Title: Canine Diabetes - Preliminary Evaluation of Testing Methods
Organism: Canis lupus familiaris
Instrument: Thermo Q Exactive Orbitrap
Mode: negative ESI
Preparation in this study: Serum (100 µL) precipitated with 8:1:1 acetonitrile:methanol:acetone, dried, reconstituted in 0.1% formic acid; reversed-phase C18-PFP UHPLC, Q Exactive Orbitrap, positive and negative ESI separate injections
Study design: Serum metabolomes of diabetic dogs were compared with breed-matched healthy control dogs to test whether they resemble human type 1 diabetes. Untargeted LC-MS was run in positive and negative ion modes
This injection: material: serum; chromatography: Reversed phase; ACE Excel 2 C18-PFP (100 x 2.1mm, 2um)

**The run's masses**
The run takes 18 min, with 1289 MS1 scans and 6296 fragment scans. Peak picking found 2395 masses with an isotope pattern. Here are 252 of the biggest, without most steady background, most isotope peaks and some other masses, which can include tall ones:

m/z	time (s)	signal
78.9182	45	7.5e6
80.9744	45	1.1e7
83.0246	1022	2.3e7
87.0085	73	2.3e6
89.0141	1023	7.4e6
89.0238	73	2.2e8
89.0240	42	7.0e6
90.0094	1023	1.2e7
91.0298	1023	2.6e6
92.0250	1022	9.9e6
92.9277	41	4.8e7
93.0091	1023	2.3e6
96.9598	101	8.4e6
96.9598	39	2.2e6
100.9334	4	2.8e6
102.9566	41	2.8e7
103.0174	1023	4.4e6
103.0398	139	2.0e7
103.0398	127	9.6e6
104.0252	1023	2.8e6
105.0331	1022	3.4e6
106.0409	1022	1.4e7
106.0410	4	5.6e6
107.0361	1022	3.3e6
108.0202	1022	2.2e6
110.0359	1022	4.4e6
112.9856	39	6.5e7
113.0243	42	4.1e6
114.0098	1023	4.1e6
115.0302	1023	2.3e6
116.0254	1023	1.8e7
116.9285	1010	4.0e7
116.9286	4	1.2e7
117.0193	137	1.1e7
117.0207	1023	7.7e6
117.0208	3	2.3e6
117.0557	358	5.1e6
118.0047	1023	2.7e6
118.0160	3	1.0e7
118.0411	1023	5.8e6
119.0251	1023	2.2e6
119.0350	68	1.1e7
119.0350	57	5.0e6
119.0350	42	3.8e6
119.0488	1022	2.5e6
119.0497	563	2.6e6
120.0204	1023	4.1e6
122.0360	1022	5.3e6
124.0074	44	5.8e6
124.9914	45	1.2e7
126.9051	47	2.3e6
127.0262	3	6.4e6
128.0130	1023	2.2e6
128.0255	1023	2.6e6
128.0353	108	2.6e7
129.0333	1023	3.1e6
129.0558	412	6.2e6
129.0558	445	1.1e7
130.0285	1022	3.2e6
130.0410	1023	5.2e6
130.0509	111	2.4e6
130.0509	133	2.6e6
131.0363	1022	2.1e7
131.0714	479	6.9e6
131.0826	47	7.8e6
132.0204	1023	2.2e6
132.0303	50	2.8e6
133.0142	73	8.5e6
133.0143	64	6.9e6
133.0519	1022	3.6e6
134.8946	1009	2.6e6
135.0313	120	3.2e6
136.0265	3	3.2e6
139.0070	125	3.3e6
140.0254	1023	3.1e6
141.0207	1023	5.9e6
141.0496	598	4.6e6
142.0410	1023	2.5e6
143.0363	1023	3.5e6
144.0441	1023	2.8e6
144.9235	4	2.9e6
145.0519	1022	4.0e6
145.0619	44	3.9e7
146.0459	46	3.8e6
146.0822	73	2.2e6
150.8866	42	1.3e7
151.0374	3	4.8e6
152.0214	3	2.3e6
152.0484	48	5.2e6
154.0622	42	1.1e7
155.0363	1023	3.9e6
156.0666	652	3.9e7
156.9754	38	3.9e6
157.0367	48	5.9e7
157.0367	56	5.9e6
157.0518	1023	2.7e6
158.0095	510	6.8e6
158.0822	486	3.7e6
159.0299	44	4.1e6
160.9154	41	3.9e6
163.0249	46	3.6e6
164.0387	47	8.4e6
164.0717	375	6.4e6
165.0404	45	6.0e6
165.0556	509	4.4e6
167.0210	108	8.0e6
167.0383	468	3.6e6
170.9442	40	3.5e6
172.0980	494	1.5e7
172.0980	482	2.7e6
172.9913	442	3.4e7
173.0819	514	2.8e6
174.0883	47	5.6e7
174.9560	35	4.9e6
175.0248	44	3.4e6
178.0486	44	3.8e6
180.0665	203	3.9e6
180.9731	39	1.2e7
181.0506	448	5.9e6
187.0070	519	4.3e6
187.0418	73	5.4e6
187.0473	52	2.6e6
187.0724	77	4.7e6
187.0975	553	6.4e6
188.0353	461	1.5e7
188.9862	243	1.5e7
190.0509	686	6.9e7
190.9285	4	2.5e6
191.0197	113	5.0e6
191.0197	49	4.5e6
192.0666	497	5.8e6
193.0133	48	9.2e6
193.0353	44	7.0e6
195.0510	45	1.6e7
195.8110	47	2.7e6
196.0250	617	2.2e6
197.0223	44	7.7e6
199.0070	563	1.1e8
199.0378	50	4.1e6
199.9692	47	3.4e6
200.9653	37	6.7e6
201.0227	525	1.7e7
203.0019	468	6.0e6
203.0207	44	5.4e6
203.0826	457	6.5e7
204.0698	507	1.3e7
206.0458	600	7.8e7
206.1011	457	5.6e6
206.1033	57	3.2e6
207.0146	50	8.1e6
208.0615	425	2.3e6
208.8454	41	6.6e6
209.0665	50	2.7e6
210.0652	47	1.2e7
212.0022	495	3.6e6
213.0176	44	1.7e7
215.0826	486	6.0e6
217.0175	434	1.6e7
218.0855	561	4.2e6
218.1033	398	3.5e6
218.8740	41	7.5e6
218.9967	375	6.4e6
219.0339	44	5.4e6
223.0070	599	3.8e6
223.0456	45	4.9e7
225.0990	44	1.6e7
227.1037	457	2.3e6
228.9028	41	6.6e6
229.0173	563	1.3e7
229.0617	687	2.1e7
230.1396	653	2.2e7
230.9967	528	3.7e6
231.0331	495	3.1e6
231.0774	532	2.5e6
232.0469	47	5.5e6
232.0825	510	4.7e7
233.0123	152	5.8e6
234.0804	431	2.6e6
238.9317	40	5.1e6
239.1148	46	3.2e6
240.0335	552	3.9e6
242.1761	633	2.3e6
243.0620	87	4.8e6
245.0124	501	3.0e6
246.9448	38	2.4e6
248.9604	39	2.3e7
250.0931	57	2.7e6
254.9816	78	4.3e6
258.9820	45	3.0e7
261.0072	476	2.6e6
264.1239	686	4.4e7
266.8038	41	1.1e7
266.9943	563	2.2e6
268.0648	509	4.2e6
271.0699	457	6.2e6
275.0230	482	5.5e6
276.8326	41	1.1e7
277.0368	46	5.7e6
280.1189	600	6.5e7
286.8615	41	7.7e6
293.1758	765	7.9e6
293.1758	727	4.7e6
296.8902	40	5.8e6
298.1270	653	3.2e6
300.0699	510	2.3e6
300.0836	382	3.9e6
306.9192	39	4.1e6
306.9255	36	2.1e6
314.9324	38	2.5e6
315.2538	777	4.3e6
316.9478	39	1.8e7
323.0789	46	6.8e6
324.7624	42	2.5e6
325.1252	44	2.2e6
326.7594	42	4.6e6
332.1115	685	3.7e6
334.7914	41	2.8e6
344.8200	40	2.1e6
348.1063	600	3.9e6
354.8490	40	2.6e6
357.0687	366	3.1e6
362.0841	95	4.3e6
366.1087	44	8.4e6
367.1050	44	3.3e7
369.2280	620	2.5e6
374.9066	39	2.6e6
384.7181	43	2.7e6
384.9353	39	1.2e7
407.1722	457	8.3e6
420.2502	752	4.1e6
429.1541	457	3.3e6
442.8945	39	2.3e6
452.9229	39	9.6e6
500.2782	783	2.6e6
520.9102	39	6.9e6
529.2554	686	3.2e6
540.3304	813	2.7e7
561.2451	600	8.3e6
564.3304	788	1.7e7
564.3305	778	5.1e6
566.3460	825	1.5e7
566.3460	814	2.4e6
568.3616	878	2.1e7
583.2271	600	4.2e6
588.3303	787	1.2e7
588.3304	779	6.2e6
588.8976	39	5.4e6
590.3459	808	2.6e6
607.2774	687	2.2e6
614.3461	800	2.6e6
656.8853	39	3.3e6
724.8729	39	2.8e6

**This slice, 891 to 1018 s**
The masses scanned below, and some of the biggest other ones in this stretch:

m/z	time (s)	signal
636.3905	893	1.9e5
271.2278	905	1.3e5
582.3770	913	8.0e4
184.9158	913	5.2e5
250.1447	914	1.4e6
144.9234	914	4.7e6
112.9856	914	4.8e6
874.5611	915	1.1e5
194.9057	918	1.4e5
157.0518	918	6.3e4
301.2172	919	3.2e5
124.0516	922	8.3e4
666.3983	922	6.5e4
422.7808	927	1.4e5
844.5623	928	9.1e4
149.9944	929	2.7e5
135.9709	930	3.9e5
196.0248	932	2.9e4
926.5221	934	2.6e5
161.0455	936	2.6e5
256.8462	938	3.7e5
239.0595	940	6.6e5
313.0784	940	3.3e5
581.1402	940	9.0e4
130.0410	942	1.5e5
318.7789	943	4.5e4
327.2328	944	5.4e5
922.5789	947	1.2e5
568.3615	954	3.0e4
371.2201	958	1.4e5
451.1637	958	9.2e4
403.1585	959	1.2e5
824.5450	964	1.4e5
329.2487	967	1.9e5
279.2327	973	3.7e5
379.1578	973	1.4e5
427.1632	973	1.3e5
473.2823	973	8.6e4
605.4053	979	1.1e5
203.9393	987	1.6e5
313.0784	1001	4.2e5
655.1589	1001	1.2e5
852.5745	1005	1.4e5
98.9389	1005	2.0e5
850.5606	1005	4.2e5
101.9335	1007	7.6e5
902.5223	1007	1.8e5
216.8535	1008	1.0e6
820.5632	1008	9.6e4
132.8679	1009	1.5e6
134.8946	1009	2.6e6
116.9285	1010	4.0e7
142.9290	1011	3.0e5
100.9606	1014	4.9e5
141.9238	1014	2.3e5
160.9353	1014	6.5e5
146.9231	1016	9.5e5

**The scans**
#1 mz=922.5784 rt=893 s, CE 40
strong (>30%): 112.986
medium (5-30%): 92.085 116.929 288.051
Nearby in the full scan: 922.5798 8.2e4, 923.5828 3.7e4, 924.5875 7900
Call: Best ion formula, uncertain: C48H86NNaO12P-. This ion alone may not settle the call.
Peaks: 288.051 C14H10NO6-; 112.986 C2H2NaO4-

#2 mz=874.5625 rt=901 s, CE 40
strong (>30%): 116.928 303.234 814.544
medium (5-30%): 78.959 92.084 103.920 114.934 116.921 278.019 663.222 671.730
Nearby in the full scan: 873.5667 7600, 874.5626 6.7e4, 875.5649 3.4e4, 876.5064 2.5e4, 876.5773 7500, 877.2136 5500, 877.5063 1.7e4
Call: Fragments are those of a phosphatidylcholine. Mass fits PC 20:4_20:4, C48H80NO8P, as [M+HCOO]-.
Peaks: 303.234 C20H31O2-; 78.959 O3P-

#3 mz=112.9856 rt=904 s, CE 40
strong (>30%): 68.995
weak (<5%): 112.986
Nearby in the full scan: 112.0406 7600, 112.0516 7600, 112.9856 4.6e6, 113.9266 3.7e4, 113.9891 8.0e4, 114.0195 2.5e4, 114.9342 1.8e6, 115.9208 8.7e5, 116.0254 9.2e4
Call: Likely Trifluoroacetic acid, O=C(O)C(F)(F)F (C2HF3O2, [M-H]-). Likely class: Carboxylic acids and derivatives. This scan alone may not settle the call.
Peaks: 112.986 C2F3O2- precursor; 68.995 CF3- (loss of CO2)
Structure candidates for C2HF3O2 [M-H]-, most likely first: Trifluoroacetic acid, O=C(O)C(F)(F)F: 77%; none of these: 23%

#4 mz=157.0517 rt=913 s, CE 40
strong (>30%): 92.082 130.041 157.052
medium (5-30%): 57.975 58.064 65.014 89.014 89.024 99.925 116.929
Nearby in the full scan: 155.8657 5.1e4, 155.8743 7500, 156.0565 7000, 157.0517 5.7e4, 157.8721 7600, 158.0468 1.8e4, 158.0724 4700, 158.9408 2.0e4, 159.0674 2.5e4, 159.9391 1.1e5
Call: Best ion formula, uncertain: C8H5N4-. Some main peaks are unassigned, so the spectrum may be mixed.

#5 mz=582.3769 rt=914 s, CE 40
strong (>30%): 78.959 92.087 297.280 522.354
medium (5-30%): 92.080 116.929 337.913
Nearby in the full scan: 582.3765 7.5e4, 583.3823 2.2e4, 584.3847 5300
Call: Fragments are those of a lysophosphatidylcholine. Mass fits LPC 19:0, C27H56NO7P, as [M+HCOO]-.
Peaks: 297.280 C19H37O2-; 78.959 O3P-

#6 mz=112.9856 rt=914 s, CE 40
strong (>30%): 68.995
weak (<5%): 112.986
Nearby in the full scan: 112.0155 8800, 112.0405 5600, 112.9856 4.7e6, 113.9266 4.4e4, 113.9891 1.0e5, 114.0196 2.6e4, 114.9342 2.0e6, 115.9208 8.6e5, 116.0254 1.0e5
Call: Likely Trifluoroacetic acid, O=C(O)C(F)(F)F (C2HF3O2, [M-H]-). Likely class: Carboxylic acids and derivatives.
Peaks: 112.986 C2F3O2- precursor; 68.995 CF3- (loss of CO2)
Structure candidates for C2HF3O2 [M-H]-, most likely first: Trifluoroacetic acid, O=C(O)C(F)(F)F: 81%; none of these: 19%

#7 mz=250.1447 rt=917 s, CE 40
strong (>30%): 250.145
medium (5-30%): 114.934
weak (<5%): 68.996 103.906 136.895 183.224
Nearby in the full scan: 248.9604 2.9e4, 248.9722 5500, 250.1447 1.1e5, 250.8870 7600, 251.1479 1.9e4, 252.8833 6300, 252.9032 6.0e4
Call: Ion formula C14H20NO3-; adduct and structure open. This scan alone may not settle the call.

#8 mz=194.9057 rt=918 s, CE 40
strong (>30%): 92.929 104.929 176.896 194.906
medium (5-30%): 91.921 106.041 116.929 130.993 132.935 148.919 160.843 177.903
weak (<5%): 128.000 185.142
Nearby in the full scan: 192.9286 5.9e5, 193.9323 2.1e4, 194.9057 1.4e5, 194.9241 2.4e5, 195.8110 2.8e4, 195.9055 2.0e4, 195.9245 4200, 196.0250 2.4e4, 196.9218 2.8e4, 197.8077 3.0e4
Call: Likely inorganic or metal-containing ion. The spectrum may be mixed.

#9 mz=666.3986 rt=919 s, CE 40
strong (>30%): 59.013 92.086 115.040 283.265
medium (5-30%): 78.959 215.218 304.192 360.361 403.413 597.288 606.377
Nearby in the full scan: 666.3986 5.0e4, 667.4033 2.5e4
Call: Ion formula C32H61NO11P-; adduct and structure open. Likely class: Glycerophospholipids.
Peaks: 606.377 C30H57NO9P- (loss of C2H4O2); 304.192 C18H26NO3-; 283.265 C18H35O2-; 115.040 C5H7O3-; 78.959 O3P-; 59.013 C2H3O2-

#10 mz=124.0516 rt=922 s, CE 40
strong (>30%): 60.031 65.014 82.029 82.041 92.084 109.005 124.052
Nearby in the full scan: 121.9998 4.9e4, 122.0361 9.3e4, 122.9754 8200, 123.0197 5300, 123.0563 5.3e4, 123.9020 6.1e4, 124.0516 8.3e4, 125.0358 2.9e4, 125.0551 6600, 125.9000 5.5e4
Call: Likely formula C5H7N3O ([M-H]-, ion C5H6N3O-).
Peaks: 124.052 C5H6N3O- precursor; 82.041 C3H4N3- (loss of C2H2O); 82.029 C4H4NO- (loss of CH2N2); 65.014 C3HN2- (loss of C2H5NO)
Structure candidates for C5H7N3O [M-H]-, most likely first: 5-methyl-1,2-oxazole-4-carboximidamide, Cc1oncc1C(=N)N: 12%; N-(1H-pyrazol-4-yl)acetamide, CC(=O)Nc1cn[nH]c1: 4%; none of these: 84%

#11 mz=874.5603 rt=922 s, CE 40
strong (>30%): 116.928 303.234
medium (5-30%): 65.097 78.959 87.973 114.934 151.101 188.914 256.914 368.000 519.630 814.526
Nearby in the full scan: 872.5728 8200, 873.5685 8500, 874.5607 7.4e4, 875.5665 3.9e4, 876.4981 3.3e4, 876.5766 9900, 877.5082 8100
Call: Best ion formula, uncertain: C47H82NNaO10P-. This ion alone may not settle the call.

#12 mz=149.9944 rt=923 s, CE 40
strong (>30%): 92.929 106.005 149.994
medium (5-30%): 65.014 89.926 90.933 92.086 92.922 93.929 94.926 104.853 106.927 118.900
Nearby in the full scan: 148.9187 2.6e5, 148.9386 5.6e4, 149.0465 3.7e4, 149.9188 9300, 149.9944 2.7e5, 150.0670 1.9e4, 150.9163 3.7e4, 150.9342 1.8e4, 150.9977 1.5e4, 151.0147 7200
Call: Likely inorganic or metal-containing ion.

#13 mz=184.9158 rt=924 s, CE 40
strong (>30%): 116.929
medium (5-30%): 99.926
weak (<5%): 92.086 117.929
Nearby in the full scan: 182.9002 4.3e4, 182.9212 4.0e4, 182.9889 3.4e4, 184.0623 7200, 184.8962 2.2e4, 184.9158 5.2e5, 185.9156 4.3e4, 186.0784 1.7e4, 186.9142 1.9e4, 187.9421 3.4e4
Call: Likely inorganic or metal-containing ion.

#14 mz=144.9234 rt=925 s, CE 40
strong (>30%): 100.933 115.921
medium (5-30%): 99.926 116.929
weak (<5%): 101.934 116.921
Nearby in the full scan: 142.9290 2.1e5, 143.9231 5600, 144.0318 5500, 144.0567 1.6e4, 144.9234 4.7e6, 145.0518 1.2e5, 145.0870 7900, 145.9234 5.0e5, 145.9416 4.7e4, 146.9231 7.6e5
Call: Likely inorganic or metal-containing ion.

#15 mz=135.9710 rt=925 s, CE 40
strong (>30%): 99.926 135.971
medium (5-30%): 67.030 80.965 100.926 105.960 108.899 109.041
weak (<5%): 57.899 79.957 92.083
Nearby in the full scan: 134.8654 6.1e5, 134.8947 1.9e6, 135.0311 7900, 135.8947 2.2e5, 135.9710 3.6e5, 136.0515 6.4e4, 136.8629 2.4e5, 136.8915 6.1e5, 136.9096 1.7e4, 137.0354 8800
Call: Likely formula C2H3NO4S ([M-H]-, ion C2H2NO4S-).

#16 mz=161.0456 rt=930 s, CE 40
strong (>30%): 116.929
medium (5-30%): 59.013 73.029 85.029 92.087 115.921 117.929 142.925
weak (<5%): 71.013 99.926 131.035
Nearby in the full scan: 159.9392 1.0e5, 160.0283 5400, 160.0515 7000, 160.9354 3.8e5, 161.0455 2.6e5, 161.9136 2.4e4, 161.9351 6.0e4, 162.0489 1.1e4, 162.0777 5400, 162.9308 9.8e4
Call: Likely inorganic or metal-containing ion. The spectrum may be mixed.

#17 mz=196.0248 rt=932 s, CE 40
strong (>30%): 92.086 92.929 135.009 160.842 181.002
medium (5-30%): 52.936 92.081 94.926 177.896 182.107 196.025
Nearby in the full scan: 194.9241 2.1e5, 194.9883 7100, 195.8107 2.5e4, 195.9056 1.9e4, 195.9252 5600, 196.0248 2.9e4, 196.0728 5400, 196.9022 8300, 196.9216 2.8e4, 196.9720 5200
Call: Likely formula C8H7NO5 ([M-H]-, ion C8H6NO5-). Some main peaks are unassigned, so the spectrum may be mixed. The spectrum may be mixed.

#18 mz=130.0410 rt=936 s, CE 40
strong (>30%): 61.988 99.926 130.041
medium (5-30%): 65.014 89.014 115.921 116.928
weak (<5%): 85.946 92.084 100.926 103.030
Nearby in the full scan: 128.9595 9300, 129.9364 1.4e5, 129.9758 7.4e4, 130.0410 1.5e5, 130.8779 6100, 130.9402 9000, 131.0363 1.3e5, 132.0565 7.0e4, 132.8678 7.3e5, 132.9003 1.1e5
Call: Best ion formula, uncertain: C7H4N3-. Some main peaks are unassigned, so the spectrum may be mixed. The spectrum may be mixed.

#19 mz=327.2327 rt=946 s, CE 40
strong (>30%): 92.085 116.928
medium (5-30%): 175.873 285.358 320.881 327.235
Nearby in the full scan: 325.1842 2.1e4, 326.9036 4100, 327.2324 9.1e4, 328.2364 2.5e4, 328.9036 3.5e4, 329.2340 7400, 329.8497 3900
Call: Best ion formula, uncertain: C22H31O2-. Some main peaks are unassigned, so the spectrum may be mixed.

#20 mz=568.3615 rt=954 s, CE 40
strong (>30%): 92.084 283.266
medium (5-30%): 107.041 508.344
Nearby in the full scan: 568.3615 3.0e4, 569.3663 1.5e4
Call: Ion formula C27H55NO9P-; adduct and structure open. Some main peaks are unassigned, so the spectrum may be mixed.

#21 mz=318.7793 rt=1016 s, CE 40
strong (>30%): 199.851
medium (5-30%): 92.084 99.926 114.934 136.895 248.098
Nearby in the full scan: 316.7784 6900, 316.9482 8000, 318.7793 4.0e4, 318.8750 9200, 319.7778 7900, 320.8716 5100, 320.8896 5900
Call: Likely inorganic or metal-containing ion.

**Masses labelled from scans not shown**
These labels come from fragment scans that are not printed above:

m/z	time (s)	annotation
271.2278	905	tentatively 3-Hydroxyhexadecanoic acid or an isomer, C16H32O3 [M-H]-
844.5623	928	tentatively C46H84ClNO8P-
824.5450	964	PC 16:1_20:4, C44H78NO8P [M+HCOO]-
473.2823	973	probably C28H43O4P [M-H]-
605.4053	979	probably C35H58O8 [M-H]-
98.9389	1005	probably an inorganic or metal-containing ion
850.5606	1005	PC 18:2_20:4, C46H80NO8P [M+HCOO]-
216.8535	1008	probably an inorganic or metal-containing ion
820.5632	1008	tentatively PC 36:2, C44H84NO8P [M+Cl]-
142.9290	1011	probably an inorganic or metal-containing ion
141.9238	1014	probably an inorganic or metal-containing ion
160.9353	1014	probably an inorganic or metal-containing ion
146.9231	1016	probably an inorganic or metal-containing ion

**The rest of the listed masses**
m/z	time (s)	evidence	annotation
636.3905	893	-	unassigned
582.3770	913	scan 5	LPC 19:0, C27H56NO7P [M+HCOO]-
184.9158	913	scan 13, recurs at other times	probably an inorganic or metal-containing ion (perhaps background, or a peak's tail)
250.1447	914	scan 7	probably C14H20NO3-
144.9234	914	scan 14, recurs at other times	probably an inorganic or metal-containing ion (perhaps background, or a peak's tail)
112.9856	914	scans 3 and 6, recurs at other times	likely Trifluoroacetic acid, C2HF3O2 [M-H]-, usually a lab contaminant (perhaps background, or a peak's tail)
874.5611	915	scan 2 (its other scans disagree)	PC 20:4_20:4, C48H80NO8P [M+HCOO]-
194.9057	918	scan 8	probably an inorganic or metal-containing ion
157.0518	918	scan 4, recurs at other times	tentatively C8H5N4- (the spectrum may be mixed) (perhaps background, or a peak's tail)
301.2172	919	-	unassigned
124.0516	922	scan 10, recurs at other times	probably C5H7N3O [M-H]- (perhaps background, or a peak's tail)
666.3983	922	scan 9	C32H61NO11P-
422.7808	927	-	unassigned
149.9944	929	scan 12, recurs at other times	probably an inorganic or metal-containing ion (perhaps background, or a peak's tail)
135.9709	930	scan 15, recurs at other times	probably C2H3NO4S [M-H]- (perhaps background, or a peak's tail)
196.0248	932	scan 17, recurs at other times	probably C8H7NO5 [M-H]- (the spectrum may be mixed) (perhaps background, or a peak's tail)
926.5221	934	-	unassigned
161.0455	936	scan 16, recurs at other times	probably an inorganic or metal-containing ion (perhaps background, or a peak's tail)
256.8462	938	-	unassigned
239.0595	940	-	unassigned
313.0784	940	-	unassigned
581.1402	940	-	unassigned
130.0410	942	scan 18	tentatively C7H4N3- (the spectrum may be mixed)
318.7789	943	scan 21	probably an inorganic or metal-containing ion
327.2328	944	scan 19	tentatively C22H31O2- (the spectrum may be mixed)
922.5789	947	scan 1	tentatively C48H86NNaO12P-
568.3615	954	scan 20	probably C27H55NO9P- (the spectrum may be mixed)
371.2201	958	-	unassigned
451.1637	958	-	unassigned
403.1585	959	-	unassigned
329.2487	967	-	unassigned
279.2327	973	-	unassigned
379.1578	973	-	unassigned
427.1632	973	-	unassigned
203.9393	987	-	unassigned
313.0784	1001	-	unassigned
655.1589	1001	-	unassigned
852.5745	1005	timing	probably [M-H+HCOONa]- of the molecule that gives 820.5632 (tentatively PC 36:2)
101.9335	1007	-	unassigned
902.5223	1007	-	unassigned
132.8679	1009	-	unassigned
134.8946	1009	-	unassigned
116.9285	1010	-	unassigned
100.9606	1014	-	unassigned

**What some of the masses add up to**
- At 1008 s, 2 masses probably come from one molecule, tentatively PC 36:2 (C44H84NO8P): 820.5632 [M+Cl]- and 852.5745 [M-H+HCOONa]-.